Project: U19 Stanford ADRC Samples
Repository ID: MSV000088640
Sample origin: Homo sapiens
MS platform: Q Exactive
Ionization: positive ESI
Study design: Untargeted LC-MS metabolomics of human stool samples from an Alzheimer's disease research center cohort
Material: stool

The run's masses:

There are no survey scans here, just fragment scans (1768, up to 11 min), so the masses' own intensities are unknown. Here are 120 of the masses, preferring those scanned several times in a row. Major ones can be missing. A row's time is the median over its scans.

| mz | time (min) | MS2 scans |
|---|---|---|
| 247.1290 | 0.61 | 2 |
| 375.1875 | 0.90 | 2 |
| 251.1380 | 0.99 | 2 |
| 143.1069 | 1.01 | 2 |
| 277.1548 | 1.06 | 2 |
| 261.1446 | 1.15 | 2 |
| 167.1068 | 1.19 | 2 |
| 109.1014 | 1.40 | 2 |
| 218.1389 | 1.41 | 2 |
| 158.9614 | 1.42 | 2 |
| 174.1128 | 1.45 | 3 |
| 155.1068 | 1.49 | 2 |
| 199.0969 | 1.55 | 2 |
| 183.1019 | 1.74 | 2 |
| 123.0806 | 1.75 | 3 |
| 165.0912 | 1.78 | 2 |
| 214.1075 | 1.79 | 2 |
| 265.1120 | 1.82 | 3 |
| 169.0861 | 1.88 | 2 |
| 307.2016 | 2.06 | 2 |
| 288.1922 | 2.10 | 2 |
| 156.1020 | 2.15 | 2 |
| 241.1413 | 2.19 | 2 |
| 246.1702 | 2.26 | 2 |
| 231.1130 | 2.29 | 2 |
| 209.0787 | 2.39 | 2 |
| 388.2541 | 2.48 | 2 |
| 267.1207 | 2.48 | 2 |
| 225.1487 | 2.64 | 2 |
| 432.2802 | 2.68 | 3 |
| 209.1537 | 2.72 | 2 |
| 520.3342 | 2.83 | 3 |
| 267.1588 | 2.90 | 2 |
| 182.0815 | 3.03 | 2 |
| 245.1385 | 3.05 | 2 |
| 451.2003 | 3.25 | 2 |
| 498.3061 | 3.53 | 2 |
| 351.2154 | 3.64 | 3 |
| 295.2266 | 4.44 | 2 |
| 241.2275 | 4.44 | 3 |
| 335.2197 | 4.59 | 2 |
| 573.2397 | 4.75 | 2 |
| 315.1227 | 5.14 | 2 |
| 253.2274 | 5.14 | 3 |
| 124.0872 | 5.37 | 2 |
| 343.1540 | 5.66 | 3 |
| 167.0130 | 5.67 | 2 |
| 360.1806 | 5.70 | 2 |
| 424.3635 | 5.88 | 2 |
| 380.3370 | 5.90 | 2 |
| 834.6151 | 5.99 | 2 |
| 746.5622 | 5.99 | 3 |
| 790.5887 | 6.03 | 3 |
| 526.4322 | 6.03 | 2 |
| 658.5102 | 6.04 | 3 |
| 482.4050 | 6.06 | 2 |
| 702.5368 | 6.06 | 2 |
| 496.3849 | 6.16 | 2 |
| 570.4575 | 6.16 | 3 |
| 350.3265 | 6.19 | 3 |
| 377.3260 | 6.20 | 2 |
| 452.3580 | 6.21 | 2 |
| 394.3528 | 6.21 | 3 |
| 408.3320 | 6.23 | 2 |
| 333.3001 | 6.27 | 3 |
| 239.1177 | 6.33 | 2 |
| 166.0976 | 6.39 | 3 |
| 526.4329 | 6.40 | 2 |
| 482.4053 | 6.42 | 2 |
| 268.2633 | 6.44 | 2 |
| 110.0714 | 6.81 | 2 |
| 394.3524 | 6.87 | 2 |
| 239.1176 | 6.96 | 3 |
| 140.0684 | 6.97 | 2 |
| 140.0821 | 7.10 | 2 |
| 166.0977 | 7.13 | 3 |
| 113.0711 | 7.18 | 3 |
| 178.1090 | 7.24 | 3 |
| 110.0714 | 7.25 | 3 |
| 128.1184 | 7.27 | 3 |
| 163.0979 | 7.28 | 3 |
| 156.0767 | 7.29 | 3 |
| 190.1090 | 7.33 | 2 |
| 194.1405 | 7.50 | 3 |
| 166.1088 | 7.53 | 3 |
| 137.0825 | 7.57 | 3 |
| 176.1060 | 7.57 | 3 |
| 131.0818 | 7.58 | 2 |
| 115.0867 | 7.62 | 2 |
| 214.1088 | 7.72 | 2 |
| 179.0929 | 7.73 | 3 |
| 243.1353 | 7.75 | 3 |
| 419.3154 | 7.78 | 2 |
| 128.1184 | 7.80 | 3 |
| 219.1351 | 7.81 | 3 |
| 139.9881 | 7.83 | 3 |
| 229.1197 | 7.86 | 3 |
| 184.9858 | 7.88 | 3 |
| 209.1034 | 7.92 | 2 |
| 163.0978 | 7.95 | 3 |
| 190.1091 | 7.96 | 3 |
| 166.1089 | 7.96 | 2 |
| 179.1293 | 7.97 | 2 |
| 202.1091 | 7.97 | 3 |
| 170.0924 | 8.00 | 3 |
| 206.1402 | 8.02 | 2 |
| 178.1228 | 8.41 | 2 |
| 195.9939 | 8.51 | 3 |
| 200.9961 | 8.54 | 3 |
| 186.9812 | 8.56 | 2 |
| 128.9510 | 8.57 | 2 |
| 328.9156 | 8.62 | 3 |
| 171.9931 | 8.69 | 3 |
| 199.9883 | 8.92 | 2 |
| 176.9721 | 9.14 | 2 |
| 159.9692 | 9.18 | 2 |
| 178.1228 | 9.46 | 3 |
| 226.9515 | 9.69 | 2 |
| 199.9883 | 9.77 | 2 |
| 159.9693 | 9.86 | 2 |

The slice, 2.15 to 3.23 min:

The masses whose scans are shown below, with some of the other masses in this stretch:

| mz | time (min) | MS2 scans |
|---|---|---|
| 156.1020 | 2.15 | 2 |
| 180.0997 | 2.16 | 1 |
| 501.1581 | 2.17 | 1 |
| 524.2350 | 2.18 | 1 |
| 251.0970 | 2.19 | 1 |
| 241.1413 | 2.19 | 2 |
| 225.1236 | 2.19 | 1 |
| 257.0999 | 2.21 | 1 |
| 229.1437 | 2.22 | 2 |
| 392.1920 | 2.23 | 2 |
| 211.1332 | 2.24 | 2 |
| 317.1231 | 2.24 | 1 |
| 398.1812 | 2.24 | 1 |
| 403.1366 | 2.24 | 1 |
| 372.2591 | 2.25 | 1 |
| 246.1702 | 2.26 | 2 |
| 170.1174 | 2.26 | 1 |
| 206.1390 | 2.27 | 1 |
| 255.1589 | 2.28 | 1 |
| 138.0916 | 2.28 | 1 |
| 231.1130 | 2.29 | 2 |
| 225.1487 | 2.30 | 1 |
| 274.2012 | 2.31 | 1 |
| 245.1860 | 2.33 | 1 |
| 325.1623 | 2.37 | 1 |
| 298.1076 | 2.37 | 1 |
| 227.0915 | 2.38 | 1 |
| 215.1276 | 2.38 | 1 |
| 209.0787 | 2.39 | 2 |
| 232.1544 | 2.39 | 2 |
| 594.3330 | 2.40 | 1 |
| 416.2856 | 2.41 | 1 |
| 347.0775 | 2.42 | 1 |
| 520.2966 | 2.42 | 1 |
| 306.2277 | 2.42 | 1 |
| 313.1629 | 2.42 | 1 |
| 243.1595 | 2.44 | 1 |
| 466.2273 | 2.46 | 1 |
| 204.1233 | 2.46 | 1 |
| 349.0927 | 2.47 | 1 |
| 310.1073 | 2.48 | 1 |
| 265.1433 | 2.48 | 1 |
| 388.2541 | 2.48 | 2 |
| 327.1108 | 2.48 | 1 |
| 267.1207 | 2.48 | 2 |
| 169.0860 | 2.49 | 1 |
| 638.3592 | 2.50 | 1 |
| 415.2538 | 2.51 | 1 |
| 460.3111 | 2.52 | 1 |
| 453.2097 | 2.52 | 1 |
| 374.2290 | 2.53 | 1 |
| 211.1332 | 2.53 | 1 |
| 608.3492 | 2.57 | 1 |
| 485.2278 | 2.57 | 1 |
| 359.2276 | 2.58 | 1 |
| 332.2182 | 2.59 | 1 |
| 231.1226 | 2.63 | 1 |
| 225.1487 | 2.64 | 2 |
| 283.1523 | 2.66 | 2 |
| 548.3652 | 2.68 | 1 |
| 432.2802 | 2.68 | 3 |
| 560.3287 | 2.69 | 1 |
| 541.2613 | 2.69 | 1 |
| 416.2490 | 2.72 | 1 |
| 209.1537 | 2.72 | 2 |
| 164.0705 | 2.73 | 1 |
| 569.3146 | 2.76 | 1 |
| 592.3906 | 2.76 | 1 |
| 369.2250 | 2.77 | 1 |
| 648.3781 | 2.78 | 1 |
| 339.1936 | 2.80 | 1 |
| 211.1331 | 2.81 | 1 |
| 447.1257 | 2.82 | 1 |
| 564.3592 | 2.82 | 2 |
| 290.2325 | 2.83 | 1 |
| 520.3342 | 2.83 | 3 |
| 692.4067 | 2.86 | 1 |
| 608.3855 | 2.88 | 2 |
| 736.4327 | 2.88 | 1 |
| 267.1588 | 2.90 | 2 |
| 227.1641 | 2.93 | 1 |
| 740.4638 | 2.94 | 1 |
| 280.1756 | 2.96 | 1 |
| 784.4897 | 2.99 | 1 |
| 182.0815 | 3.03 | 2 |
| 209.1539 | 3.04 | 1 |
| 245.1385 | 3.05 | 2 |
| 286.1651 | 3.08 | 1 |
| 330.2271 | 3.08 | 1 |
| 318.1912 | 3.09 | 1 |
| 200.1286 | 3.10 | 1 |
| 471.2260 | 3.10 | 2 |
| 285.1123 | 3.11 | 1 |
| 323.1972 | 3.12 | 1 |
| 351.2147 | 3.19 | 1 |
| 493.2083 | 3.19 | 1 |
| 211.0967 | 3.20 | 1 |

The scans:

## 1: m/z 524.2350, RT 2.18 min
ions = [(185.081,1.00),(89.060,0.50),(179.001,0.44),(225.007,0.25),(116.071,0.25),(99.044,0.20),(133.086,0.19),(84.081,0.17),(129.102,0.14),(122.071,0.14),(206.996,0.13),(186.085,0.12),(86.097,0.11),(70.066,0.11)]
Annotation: Tentative composition C22H38NO13+. A better scan would help confirm this.
Peaks:
  89.060 C4H9O2+
  99.044 C5H7O2+
  133.086 C6H13O3+
  185.081 C9H13O4+

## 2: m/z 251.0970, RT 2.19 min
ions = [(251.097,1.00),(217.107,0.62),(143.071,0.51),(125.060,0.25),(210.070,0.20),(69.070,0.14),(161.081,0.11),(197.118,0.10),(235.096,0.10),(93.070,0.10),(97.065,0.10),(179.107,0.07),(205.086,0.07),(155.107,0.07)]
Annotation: Small ions: 143.071 C7H11O3+, 69.070 C5H9+.

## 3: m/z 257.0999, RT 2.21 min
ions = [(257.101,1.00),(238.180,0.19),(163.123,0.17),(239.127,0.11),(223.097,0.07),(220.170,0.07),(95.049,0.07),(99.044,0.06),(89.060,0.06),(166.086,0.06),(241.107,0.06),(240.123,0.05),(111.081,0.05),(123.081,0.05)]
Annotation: Small ions: 111.081 C7H11O+, 99.044 C5H7O2+, 95.049 C6H7O+, 89.060 C4H9O2+.

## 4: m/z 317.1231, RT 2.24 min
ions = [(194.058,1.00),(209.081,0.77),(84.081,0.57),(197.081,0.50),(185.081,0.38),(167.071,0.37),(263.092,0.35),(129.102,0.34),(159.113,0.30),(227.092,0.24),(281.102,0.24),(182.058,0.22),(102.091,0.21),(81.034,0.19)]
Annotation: Mass differences fit 2 H2O to 281.102, 3 H2O to 263.092, C5H8O4 to 185.081. Small ions: 167.071 C9H11O3+, 159.113 C7H15N2O2+, 129.102 C6H13N2O+, 102.091 C5H12NO+, 84.081 C5H10N+, 81.034 C5H5O+.

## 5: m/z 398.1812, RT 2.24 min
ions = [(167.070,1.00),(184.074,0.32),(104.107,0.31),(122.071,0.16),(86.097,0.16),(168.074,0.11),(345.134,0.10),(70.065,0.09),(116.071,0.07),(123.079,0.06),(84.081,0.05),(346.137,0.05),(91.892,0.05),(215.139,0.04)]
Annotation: Small ions: 122.071 C6H8N3+, 116.071 C5H10NO2+, 104.107 C5H14NO+, 86.097 C5H12N+, 70.065 C4H8N+.

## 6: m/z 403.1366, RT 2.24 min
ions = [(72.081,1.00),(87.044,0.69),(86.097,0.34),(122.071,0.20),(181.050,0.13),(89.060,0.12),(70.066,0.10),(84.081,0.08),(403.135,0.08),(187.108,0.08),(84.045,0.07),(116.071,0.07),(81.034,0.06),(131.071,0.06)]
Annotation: Candidate ion formulas, none certain: C17H19N6O6+ 0.39. Small ions: 131.071 C6H11O3+, 122.071 C6H8N3+, 116.071 C5H10NO2+, 89.060 C4H9O2+, 87.044 C4H7O2+, 86.097 C5H12N+, 84.081 C5H10N+, 84.045 C4H6NO+, 81.034 C5H5O+, 72.081 C4H10N+, 70.066 C4H8N+.

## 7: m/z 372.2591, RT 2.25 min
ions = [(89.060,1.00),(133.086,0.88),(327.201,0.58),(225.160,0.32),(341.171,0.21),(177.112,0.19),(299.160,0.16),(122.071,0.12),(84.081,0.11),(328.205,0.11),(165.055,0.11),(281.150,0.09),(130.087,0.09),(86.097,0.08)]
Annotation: Likely formula C16H34O8 ([M+NH4]+, ion C16H38NO8+). Class: Organooxygen compounds.
Peaks:
  89.060 C4H9O2+
  133.086 C6H13O3+
  165.055 C9H9O3+
  177.112 C8H17O4+
  327.201 C14H31O8+ loss of C2H7N

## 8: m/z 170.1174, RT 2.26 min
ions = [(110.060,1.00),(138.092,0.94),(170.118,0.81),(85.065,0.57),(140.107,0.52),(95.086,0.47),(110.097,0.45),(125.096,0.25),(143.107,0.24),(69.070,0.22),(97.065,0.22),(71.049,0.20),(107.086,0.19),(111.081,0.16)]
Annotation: Likely formula C9H15NO2 ([M+H]+, ion C9H16NO2+).
Peaks:
  69.070 C5H9+ loss of C4H7NO2
  71.049 C4H7O+ loss of C5H9NO
  85.065 C5H9O+ loss of C4H7NO
  95.086 C7H11+ loss of C2H5NO2
  97.065 C6H9O+ loss of C3H7NO
  107.086 C8H11+ loss of CH5NO2
  110.060 C6H8NO+ loss of C3H8O
  110.097 C7H12N+ loss of C2H4O2
  111.081 C7H11O+ loss of C2H5NO
  125.096 C8H13O+ loss of CH3NO
  138.092 C8H12NO+ loss of CH4O
  140.107 C8H14NO+ loss of CH2O
  143.107 C8H15O2+ loss of HCN
  170.118 C9H16NO2+ precursor

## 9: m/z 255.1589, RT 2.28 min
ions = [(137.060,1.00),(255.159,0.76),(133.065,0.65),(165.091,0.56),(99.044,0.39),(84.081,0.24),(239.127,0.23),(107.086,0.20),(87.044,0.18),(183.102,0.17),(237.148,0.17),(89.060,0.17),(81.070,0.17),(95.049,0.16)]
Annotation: Precursor ion composition C14H23O4+; no structure assigned.
Peaks:
  81.070 C6H9+ loss of C8H14O4
  87.044 C4H7O2+ loss of C10H16O2
  95.049 C6H7O+ loss of C8H16O3
  99.044 C5H7O2+ loss of C9H16O2
  107.086 C8H11+ loss of C6H12O4
  133.065 C9H9O+
  137.060 C8H9O2+ loss of C6H14O2
  165.091 C10H13O2+ loss of C4H10O2
  183.102 C10H15O3+ loss of C4H8O
  237.148 C14H21O3+ loss of H2O
  239.127 C13H19O4+ loss of CH4
  255.159 C14H23O4+ precursor

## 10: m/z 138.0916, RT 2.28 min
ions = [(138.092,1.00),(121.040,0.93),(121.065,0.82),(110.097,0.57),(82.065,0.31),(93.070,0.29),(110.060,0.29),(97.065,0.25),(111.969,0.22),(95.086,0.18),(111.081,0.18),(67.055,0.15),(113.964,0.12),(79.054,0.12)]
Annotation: The ion is C8H12NO+.
Peaks:
  67.055 C5H7+ loss of C3H5NO
  79.054 C6H7+ loss of C2H5NO
  82.065 C5H8N+ loss of C3H4O
  93.070 C7H9+ loss of CH3NO
  95.086 C7H11+ loss of HNCO
  97.065 C6H9O+ loss of C2H3N
  110.060 C6H8NO+ loss of C2H4
  110.097 C7H12N+ loss of CO
  111.081 C7H11O+ loss of HCN
  121.065 C8H9O+ loss of NH3
  138.092 C8H12NO+ precursor

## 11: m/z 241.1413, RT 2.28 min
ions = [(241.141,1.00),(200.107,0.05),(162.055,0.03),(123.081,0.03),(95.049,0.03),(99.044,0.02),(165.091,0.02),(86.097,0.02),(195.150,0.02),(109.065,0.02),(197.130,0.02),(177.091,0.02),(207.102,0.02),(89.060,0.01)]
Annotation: Small ions: 165.091 C10H13O2+, 89.060 C4H9O2+, 86.097 C5H12N+.

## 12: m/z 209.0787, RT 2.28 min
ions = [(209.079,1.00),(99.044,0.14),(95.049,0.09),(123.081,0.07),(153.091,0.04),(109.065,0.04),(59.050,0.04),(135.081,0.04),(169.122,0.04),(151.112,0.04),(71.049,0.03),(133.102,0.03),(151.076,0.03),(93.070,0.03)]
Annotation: Candidate ion formulas, none certain: C9H14NaO4+ 0.09. Small ions: 123.081 C8H11O+, 109.065 C7H9O+, 99.044 C5H7O2+, 95.049 C6H7O+, 93.070 C7H9+, 71.049 C4H7O+, 59.050 C3H7O+.

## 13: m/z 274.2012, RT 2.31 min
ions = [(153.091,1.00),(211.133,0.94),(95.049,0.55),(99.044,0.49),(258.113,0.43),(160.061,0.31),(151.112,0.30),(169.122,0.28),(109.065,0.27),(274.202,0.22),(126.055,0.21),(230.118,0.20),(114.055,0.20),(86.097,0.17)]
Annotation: Tentative composition C14H28NO4+.
Peaks:
  95.049 C6H7O+
  99.044 C5H7O2+ loss of C9H21NO2
  109.065 C7H9O+
  160.061 C6H10NO4+ loss of C8H18
  169.122 C10H17O2+ loss of C4H11NO2
  211.133 C12H19O3+
  274.202 C14H28NO4+ precursor

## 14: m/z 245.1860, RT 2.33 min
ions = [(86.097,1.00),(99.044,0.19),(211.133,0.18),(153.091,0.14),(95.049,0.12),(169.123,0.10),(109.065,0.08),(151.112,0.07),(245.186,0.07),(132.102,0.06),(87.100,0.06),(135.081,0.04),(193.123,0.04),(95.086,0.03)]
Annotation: Likely formula C12H24N2O3 ([M+H]+, ion C12H25N2O3+). Class: Carboxylic acids and derivatives.
Structure candidates for C12H24N2O3 [M+H]+, most likely first:
  H-Leu-Ile-OH, CCC(C)C(NC(=O)C(N)CC(C)C)C(=O)O, p=0.06
  Leucylleucine, CC(C)CC(N)C(=O)NC(CC(C)C)C(=O)O, p=0.05
  not listed, p=0.89
Peaks:
  86.097 C5H12N+ loss of C7H13NO3
  95.049 C6H7O+
  99.044 C5H7O2+ loss of C7H18N2O
  109.065 C7H9O+
  132.102 C6H14NO2+ loss of C6H11NO
  151.112 C10H15O+
  153.091 C9H13O2+
  169.123 C10H17O2+ loss of C2H8N2O
  245.186 C12H25N2O3+ precursor

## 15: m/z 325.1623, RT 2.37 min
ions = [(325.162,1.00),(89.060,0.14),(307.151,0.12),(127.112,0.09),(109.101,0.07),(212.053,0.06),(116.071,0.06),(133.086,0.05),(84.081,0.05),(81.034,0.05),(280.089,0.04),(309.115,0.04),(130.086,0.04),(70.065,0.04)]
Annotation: Tentative composition C13H21N6O4+. A better scan would help confirm this.
Peaks:
  70.065 C4H8N+
  81.034 C5H5O+
  84.081 C5H10N+
  89.060 C4H9O2+
  109.101 C8H13+
  116.071 C5H10NO2+
  127.112 C8H15O+ loss of C5H6N6O3
  130.086 C6H12NO2+ loss of C7H9N5O2
  133.086 C6H13O3+ loss of C7H8N6O
  307.151 C13H19N6O3+ loss of H2O
  325.162 C13H21N6O4+ precursor

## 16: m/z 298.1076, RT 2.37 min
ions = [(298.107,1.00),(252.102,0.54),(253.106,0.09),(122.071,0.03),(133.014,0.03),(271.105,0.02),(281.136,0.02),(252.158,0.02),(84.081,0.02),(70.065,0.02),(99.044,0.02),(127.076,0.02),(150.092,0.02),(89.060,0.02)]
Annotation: Likely formula C17H15NO4 ([M+H]+, ion C17H16NO4+).
Peaks:
  252.102 C16H14NO2+ loss of CH2O2
  298.107 C17H16NO4+ precursor

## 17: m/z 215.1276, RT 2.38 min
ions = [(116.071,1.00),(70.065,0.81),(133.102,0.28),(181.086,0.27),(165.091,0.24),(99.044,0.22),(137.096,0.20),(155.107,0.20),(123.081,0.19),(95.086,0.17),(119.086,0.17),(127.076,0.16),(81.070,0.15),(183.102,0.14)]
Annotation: Mass differences fit CH4O to 183.102, C2H4O2 to 155.107. Small ions: 155.107 C9H15O2+, 137.096 C9H13O+, 127.076 C7H11O2+, 123.081 C8H11O+, 99.044 C5H7O2+, 95.086 C7H11+, 81.070 C6H9+, 70.065 C4H8N+.

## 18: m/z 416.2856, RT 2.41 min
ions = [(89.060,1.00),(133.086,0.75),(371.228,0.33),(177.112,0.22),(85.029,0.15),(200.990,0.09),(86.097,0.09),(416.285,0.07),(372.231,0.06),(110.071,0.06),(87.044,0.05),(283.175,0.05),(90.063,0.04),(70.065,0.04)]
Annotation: Likely formula C18H38O9 ([M+NH4]+, ion C18H42NO9+).
Structure candidates for C18H38O9 [M+NH4]+, most likely first:
  3,6,9,12,15,18,21,24-octaoxahexacosan-1-ol, CCOCCOCCOCCOCCOCCOCCOCCOCCO, p=0.41
  not listed, p=0.59
Peaks:
  85.029 C4H5O2+
  87.044 C4H7O2+
  89.060 C4H9O2+
  133.086 C6H13O3+
  177.112 C8H17O4+
  283.175 C12H27O7+ loss of C6H15NO2
  371.228 C16H35O9+ loss of C2H7N
  416.285 C18H42NO9+ precursor

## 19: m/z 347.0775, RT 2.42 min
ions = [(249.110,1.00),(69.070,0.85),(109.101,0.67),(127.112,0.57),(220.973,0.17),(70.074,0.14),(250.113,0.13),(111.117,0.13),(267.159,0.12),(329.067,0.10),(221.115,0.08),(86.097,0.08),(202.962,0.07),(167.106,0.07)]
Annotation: Likely formula C12H20O8S ([M+Na]+, ion C12H20NaO8S+).
Peaks:
  69.070 C5H9+
  109.101 C8H13+
  111.117 C8H15+
  127.112 C8H15O+
  202.962 C4H4NaO6S+ loss of C8H16O2
  220.973 C4H6NaO7S+ loss of C8H14O
  221.115 C11H18NaO3+ loss of CH2O5S
  249.110 C12H18NaO4+ loss of H2O4S
  329.067 C12H18NaO7S+ loss of H2O

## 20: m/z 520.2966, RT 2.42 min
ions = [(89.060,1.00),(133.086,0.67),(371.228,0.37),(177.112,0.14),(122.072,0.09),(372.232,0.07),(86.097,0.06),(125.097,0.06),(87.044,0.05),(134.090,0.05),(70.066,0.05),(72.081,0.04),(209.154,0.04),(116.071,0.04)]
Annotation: Likely formula C21H42O13 ([M+NH4]+, ion C21H46NO13+).
Structure candidates for C21H42O13 [M+NH4]+, most likely first:
  OCCOCCOCCOCCOCCOCCOCCOCCOC1OCC(O)C(O)C1O (in silico), p=0.10
  OCCOCCOCCOCCOCCOCCOCCOCCOC1OC(CO)C(O)C1O (in silico), p=0.05
  not listed, p=0.85
Peaks:
  87.044 C4H7O2+
  89.060 C4H9O2+
  125.097 C8H13O+
  133.086 C6H13O3+
  177.112 C8H17O4+
  209.154 C13H21O2+
  371.228 C16H35O9+ loss of C5H11NO4

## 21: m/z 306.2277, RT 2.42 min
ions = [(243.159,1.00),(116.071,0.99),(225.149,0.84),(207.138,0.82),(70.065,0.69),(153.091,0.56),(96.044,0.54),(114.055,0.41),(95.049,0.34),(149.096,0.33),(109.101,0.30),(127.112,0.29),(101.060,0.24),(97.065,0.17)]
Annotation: Tentative composition C15H32NO5+. A better scan would help confirm this.
Peaks:
  95.049 C6H7O+
  97.065 C6H9O+
  101.060 C5H9O2+
  109.101 C8H13+
  127.112 C8H15O+ loss of C7H17NO4
  149.096 C10H13O+
  153.091 C9H13O2+
  207.138 C13H19O2+
  225.149 C13H21O3+
  243.159 C13H23O4+

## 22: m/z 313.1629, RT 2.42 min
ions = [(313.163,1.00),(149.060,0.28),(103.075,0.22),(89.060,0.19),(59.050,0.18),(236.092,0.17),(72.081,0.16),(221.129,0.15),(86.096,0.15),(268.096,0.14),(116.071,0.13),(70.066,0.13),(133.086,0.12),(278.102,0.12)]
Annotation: Small ions: 133.086 C6H13O3+, 116.071 C5H10NO2+, 103.075 C5H11O2+, 89.060 C4H9O2+, 86.096 C5H12N+, 72.081 C4H10N+, 70.066 C4H8N+, 59.050 C3H7O+.

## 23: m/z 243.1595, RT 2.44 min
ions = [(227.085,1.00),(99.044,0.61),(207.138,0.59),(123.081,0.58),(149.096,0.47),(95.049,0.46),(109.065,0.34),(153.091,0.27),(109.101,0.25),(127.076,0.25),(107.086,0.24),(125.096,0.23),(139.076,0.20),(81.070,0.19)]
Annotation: Mass differences fit 2 H2O to 207.138. Small ions: 153.091 C9H13O2+, 139.076 C8H11O2+, 127.076 C7H11O2+, 125.096 C8H13O+, 123.081 C8H11O+, 109.101 C8H13+, 109.065 C7H9O+, 107.086 C8H11+, 99.044 C5H7O2+, 95.049 C6H7O+, 81.070 C6H9+.

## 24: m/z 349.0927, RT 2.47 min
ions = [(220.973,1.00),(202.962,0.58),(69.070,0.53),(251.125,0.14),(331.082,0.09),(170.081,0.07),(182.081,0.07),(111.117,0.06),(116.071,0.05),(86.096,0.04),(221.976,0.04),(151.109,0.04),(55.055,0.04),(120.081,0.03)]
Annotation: Likely formula C12H22O8S ([M+Na]+, ion C12H22NaO8S+).
Peaks:
  69.070 C5H9+
  111.117 C8H15+
  202.962 C4H4NaO6S+ loss of C8H18O2
  220.973 C4H6NaO7S+ loss of C8H16O
  251.125 C12H20NaO4+ loss of H2O4S
  331.082 C12H20NaO7S+ loss of H2O

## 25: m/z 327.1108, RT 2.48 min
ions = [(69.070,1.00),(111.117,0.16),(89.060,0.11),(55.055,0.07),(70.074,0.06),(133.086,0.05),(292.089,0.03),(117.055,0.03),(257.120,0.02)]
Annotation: Comes out with scan 24, and the two masses fit one molecule, C12H22O8S, as [M+Na]+ there and [M+H]+ here. The ion is then C12H23O8S+.
Peaks:
  55.055 C4H7+
  69.070 C5H9+
  89.060 C4H9O2+
  111.117 C8H15+
  133.086 C6H13O3+ loss of C6H10O5S

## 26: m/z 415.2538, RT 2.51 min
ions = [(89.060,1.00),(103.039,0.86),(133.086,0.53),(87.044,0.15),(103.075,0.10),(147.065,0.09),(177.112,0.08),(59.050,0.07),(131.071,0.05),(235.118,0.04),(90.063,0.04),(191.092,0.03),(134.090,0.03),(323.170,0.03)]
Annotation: Likely Nonaethylene glycol, OCCOCCOCCOCCOCCOCCOCCOCCOCCO (C18H38O10, [M+H]+).
Structure candidates for C18H38O10 [M+H]+, most likely first:
  Nonaethylene glycol, OCCOCCOCCOCCOCCOCCOCCOCCOCCO, p=0.80
  not listed, p=0.20
Peaks:
  59.050 C3H7O+
  87.044 C4H7O2+
  89.060 C4H9O2+
  103.039 C4H7O3+
  103.075 C5H11O2+
  131.071 C6H11O3+
  133.086 C6H13O3+
  147.065 C6H11O4+
  177.112 C8H17O4+

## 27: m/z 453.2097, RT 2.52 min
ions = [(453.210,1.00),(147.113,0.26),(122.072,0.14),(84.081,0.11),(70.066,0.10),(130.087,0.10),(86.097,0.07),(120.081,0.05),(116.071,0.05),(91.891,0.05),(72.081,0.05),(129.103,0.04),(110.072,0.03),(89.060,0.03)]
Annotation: Elutes with scan 26, and the two masses fit one molecule, C18H38O10, as [M+H]+ there and [M+K]+ here. From this scan alone: Candidate ion formulas, none certain: C19H29N6O7+ 0.14. Small ions: 147.113 C6H15N2O2+, 130.087 C6H12NO2+, 129.103 C6H13N2O+, 122.072 C6H8N3+, 120.081 C8H10N+, 116.071 C5H10NO2+, 110.072 C5H8N3+, 89.060 C4H9O2+, 86.097 C5H12N+, 84.081 C5H10N+, 72.081 C4H10N+, 70.066 C4H8N+.

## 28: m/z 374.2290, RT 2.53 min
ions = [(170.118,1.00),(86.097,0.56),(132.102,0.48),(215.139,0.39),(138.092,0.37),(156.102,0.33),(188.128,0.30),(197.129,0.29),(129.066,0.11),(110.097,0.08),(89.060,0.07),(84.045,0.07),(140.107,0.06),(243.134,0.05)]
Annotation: Tentative composition C17H32N3O6+.
Structure candidates for C17H31N3O6 [M+H]+, most likely first:
  Leu-Glu-Leu, CC(C)CC(N)C(=O)NC(CCC(=O)O)C(=O)NC(CC(C)C)C(=O)O, p=0.07
  Glu-Ile-Leu, CCC(C)C(NC(=O)C(N)CCC(=O)O)C(=O)NC(CC(C)C)C(=O)O, p=0.06
  Ile-Glu-Ile, CCC(C)C(N)C(=O)NC(CCC(=O)O)C(=O)NC(C(=O)O)C(C)CC, p=0.06
  Leu-Glu-Ile, CCC(C)C(NC(=O)C(CCC(=O)O)NC(=O)C(N)CC(C)C)C(=O)O, p=0.05
  not listed, p=0.76
Peaks:
  84.045 C4H6NO+
  86.097 C5H12N+
  89.060 C4H9O2+
  110.097 C7H12N+
  129.066 C5H9N2O2+
  132.102 C6H14NO2+
  138.092 C8H12NO+
  140.107 C8H14NO+
  156.102 C8H14NO2+
  170.118 C9H16NO2+
  188.128 C9H18NO3+ loss of C8H14N2O3
  197.129 C10H17N2O2+ loss of C7H15NO4
  215.139 C10H19N2O3+ loss of C7H13NO3
  243.134 C11H19N2O4+ loss of C6H13NO2

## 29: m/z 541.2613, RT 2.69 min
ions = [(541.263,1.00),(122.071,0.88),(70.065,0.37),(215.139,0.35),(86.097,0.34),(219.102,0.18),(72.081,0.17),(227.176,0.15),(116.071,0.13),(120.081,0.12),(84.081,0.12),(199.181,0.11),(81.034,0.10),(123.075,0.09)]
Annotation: Small ions: 122.071 C6H8N3+, 120.081 C8H10N+, 116.071 C5H10NO2+, 86.097 C5H12N+, 84.081 C5H10N+, 81.034 C5H5O+, 72.081 C4H10N+, 70.065 C4H8N+.

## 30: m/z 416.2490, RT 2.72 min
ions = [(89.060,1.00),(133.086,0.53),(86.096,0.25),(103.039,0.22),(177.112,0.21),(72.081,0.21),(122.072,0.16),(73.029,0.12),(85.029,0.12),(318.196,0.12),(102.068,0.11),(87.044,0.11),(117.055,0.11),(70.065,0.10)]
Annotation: Candidate ion formulas, none certain: C17H38NO10+ 0.35. Small ions: 133.086 C6H13O3+, 122.072 C6H8N3+, 117.055 C5H9O3+, 103.039 C4H7O3+, 89.060 C4H9O2+, 87.044 C4H7O2+, 86.096 C5H12N+, 85.029 C4H5O2+, 73.029 C3H5O2+, 72.081 C4H10N+, 70.065 C4H8N+.

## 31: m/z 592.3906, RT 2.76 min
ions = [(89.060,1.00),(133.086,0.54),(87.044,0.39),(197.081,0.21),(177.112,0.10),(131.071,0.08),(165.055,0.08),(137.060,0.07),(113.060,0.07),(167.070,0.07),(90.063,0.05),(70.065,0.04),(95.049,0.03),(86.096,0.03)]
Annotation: Likely formula C26H54O13 ([M+NH4]+, ion C26H58NO13+).
Peaks:
  87.044 C4H7O2+
  89.060 C4H9O2+
  113.060 C6H9O2+
  131.071 C6H11O3+
  133.086 C6H13O3+
  137.060 C8H9O2+
  165.055 C9H9O3+
  167.070 C9H11O3+
  177.112 C8H17O4+
  197.081 C10H13O4+

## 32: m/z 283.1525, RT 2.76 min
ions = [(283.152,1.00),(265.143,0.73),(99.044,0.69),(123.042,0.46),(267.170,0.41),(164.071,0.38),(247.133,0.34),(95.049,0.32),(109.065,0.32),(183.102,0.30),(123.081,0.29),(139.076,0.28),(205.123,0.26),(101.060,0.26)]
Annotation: Mass differences fit H2O to 265.143. Small ions: 139.076 C8H11O2+, 123.081 C8H11O+, 109.065 C7H9O+, 101.060 C5H9O2+, 99.044 C5H7O2+, 95.049 C6H7O+.

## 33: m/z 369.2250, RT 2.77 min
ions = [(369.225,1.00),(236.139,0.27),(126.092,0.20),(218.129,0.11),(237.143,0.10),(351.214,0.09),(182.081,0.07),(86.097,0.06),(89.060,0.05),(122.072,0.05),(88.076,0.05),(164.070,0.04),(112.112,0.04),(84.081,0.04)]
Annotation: Candidate ion formulas, none certain: C16H29N6O4+ 0.87. If right, neutral C16H28N6O4, [M+H]+. Under C16H29N6O4+: assigned product ions: 351.214 C16H27N6O3+, 236.139 C12H18N3O2+, 218.129 C12H16N3O+, 182.081 C9H12NO3+, 164.070 C9H10NO2+, 126.092 C7H12NO+, 122.072 C6H8N3+, 112.112 C7H14N+, 88.076 C4H10NO+, 86.097 C5H12N+, 84.081 C5H10N+. Mass differences fit H2O to 351.214.

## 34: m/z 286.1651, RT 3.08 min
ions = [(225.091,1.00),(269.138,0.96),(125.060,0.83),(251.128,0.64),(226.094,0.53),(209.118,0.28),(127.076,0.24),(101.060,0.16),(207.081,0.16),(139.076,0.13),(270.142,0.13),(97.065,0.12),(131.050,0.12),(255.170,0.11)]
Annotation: Likely formula C14H20O5 ([M+NH4]+, ion C14H24NO5+).
Peaks:
  97.065 C6H9O+ loss of C8H15NO4
  101.060 C5H9O2+ loss of C9H15NO3
  125.060 C7H9O2+ loss of C7H15NO3
  127.076 C7H11O2+ loss of C7H13NO3
  131.050 C9H7O+
  139.076 C8H11O2+ loss of C6H13NO3
  209.118 C12H17O3+ loss of C2H7NO2
  251.128 C14H19O4+ loss of H2O + NH3
  269.138 C14H21O5+ loss of NH3

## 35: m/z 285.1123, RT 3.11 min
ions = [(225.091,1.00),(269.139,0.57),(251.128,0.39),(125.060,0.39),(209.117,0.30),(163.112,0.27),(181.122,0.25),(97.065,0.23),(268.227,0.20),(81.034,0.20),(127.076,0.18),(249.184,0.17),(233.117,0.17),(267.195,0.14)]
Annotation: Mass differences fit C2H4O2 to 225.091. Small ions: 163.112 C11H15O+, 127.076 C7H11O2+, 125.060 C7H9O2+, 97.065 C6H9O+, 81.034 C5H5O+.

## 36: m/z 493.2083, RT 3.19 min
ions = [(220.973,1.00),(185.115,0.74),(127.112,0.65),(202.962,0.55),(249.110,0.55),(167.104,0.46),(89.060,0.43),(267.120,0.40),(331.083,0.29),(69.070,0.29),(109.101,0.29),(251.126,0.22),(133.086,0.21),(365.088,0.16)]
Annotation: Likely formula C20H38O10S ([M+Na]+, ion C20H38NaO10S+).
Peaks:
  69.070 C5H9+
  89.060 C4H9O2+
  109.101 C8H13+
  127.112 C8H15O+
  133.086 C6H13O3+
  167.104 C8H16NaO2+
  185.115 C8H18NaO3+
  202.962 C4H4NaO6S+
  220.973 C4H6NaO7S+
  251.126 C12H20NaO4+
  331.083 C12H20NaO7S+ loss of C8H18O3
  365.088 C12H22NaO9S+ loss of C8H16O

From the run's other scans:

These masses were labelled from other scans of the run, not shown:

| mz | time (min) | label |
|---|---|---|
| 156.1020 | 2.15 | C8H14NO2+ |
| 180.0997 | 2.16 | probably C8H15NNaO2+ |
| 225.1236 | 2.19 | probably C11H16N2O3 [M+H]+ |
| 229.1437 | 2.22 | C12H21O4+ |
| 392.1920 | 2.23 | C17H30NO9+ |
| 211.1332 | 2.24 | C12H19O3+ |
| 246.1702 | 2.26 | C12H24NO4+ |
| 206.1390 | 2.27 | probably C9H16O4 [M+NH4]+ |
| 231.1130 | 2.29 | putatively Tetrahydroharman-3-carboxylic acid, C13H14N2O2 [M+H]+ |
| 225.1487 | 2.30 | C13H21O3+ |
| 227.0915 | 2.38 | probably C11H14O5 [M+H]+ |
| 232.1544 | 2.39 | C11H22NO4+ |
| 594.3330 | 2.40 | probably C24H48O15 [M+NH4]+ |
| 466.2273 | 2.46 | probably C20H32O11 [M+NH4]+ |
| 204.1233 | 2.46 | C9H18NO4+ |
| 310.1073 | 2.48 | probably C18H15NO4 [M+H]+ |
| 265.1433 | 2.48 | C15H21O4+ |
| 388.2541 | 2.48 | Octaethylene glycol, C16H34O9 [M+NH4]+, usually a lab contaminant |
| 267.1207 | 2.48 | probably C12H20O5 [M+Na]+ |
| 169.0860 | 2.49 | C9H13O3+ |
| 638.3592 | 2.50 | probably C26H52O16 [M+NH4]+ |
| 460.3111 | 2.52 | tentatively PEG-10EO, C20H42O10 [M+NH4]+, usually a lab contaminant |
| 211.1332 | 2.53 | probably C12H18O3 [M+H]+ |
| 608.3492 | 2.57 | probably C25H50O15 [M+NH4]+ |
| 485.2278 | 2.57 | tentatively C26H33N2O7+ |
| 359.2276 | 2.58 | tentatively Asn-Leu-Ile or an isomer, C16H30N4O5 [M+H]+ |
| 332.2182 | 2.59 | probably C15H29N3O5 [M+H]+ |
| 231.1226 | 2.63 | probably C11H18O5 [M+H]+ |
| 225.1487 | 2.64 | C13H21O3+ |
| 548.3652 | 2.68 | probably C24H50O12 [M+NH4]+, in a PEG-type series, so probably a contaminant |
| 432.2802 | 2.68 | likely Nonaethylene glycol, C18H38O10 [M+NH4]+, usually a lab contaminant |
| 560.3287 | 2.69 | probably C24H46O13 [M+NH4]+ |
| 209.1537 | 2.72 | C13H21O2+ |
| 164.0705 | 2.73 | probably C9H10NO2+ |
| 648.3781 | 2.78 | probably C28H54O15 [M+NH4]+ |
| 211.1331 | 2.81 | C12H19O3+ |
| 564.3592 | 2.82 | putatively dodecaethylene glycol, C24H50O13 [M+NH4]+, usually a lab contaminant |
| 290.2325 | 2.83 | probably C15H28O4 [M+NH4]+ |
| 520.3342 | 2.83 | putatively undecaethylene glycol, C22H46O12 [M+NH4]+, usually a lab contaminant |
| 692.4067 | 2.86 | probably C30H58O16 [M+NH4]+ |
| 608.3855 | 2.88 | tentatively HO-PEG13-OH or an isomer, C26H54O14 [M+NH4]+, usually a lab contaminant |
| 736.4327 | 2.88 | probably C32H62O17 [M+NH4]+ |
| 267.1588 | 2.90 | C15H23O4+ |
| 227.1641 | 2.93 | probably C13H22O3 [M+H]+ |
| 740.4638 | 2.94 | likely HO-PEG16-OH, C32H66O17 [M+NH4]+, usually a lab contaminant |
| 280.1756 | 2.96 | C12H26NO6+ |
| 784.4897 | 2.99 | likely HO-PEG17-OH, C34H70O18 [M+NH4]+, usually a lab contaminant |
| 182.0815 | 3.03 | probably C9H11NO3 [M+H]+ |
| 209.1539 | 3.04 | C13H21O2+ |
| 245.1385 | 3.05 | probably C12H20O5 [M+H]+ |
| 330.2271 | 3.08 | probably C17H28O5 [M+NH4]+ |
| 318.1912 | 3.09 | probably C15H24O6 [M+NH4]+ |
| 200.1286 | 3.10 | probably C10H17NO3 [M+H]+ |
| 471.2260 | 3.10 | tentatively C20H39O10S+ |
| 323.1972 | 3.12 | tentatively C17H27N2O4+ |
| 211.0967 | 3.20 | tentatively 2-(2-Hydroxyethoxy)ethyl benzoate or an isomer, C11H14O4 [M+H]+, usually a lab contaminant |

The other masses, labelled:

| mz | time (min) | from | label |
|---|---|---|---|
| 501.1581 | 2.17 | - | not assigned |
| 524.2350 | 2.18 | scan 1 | tentatively C22H38NO13+ |
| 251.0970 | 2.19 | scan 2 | not assigned |
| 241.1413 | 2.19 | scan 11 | not assigned |
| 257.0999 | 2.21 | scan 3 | not assigned |
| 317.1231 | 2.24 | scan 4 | not assigned |
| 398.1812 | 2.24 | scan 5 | not assigned |
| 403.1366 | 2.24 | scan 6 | not assigned |
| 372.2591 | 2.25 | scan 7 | probably C16H34O8 [M+NH4]+, in a PEG-type series, so probably a contaminant |
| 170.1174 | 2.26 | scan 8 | probably C9H15NO2 [M+H]+ |
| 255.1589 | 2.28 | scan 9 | C14H23O4+ |
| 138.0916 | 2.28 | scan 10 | C8H12NO+ |
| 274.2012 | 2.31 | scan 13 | tentatively C14H28NO4+ |
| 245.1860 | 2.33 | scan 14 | probably C12H24N2O3 [M+H]+ |
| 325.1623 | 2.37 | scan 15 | tentatively C13H21N6O4+ |
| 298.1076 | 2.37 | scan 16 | probably C17H15NO4 [M+H]+ |
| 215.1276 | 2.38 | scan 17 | not assigned |
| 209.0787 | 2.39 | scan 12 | not assigned |
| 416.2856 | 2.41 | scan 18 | probably C18H38O9 [M+NH4]+, in a PEG-type series, so probably a contaminant |
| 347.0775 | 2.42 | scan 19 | probably C12H20O8S [M+Na]+ |
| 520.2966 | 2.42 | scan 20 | probably C21H42O13 [M+NH4]+ |
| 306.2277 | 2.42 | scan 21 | tentatively C15H32NO5+ |
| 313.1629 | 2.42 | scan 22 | not assigned |
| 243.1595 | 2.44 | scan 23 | not assigned |
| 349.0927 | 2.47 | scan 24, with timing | probably [M+Na]+ of the molecule that gives 327.1108 (C12H22O8S) |
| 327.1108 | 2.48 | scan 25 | probably C12H22O8S [M+H]+ |
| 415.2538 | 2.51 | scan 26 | likely Nonaethylene glycol, C18H38O10 [M+H]+, usually a lab contaminant |
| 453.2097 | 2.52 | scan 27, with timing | probably [M+K]+ of the molecule that gives 415.2538 (likely Nonaethylene glycol), usually a lab contaminant |
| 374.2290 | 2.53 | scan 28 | tentatively C17H32N3O6+ |
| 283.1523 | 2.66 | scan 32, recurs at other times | not assigned (perhaps background, or a peak's tail) |
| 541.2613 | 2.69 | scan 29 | not assigned |
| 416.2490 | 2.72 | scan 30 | not assigned |
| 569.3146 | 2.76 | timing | probably [M+Na]+ of the molecule that gives 564.3592 (putatively dodecaethylene glycol), usually a lab contaminant |
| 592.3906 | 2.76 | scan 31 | probably C26H54O13 [M+NH4]+, in a PEG-type series, so probably a contaminant |
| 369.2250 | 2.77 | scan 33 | not assigned |
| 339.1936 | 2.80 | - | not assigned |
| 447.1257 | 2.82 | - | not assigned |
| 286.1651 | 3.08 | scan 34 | probably C14H20O5 [M+NH4]+ |
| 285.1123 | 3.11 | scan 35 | not assigned |
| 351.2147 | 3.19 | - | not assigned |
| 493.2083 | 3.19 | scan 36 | probably C20H38O10S [M+Na]+ |

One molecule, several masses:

- At 2.48 min, 2 masses probably come from one molecule, C12H22O8S: 327.1108 [M+H]+ and 349.0927 [M+Na]+.
- At 2.51 min, 2 masses probably come from one molecule, likely Nonaethylene glycol (C18H38O10), usually a lab contaminant: 415.2538 [M+H]+ and 453.2097 [M+K]+.
- At 2.82 min, 2 masses probably come from one molecule, putatively dodecaethylene glycol (C24H50O13), usually a lab contaminant: 564.3592 [M+NH4]+ and 569.3146 [M+Na]+.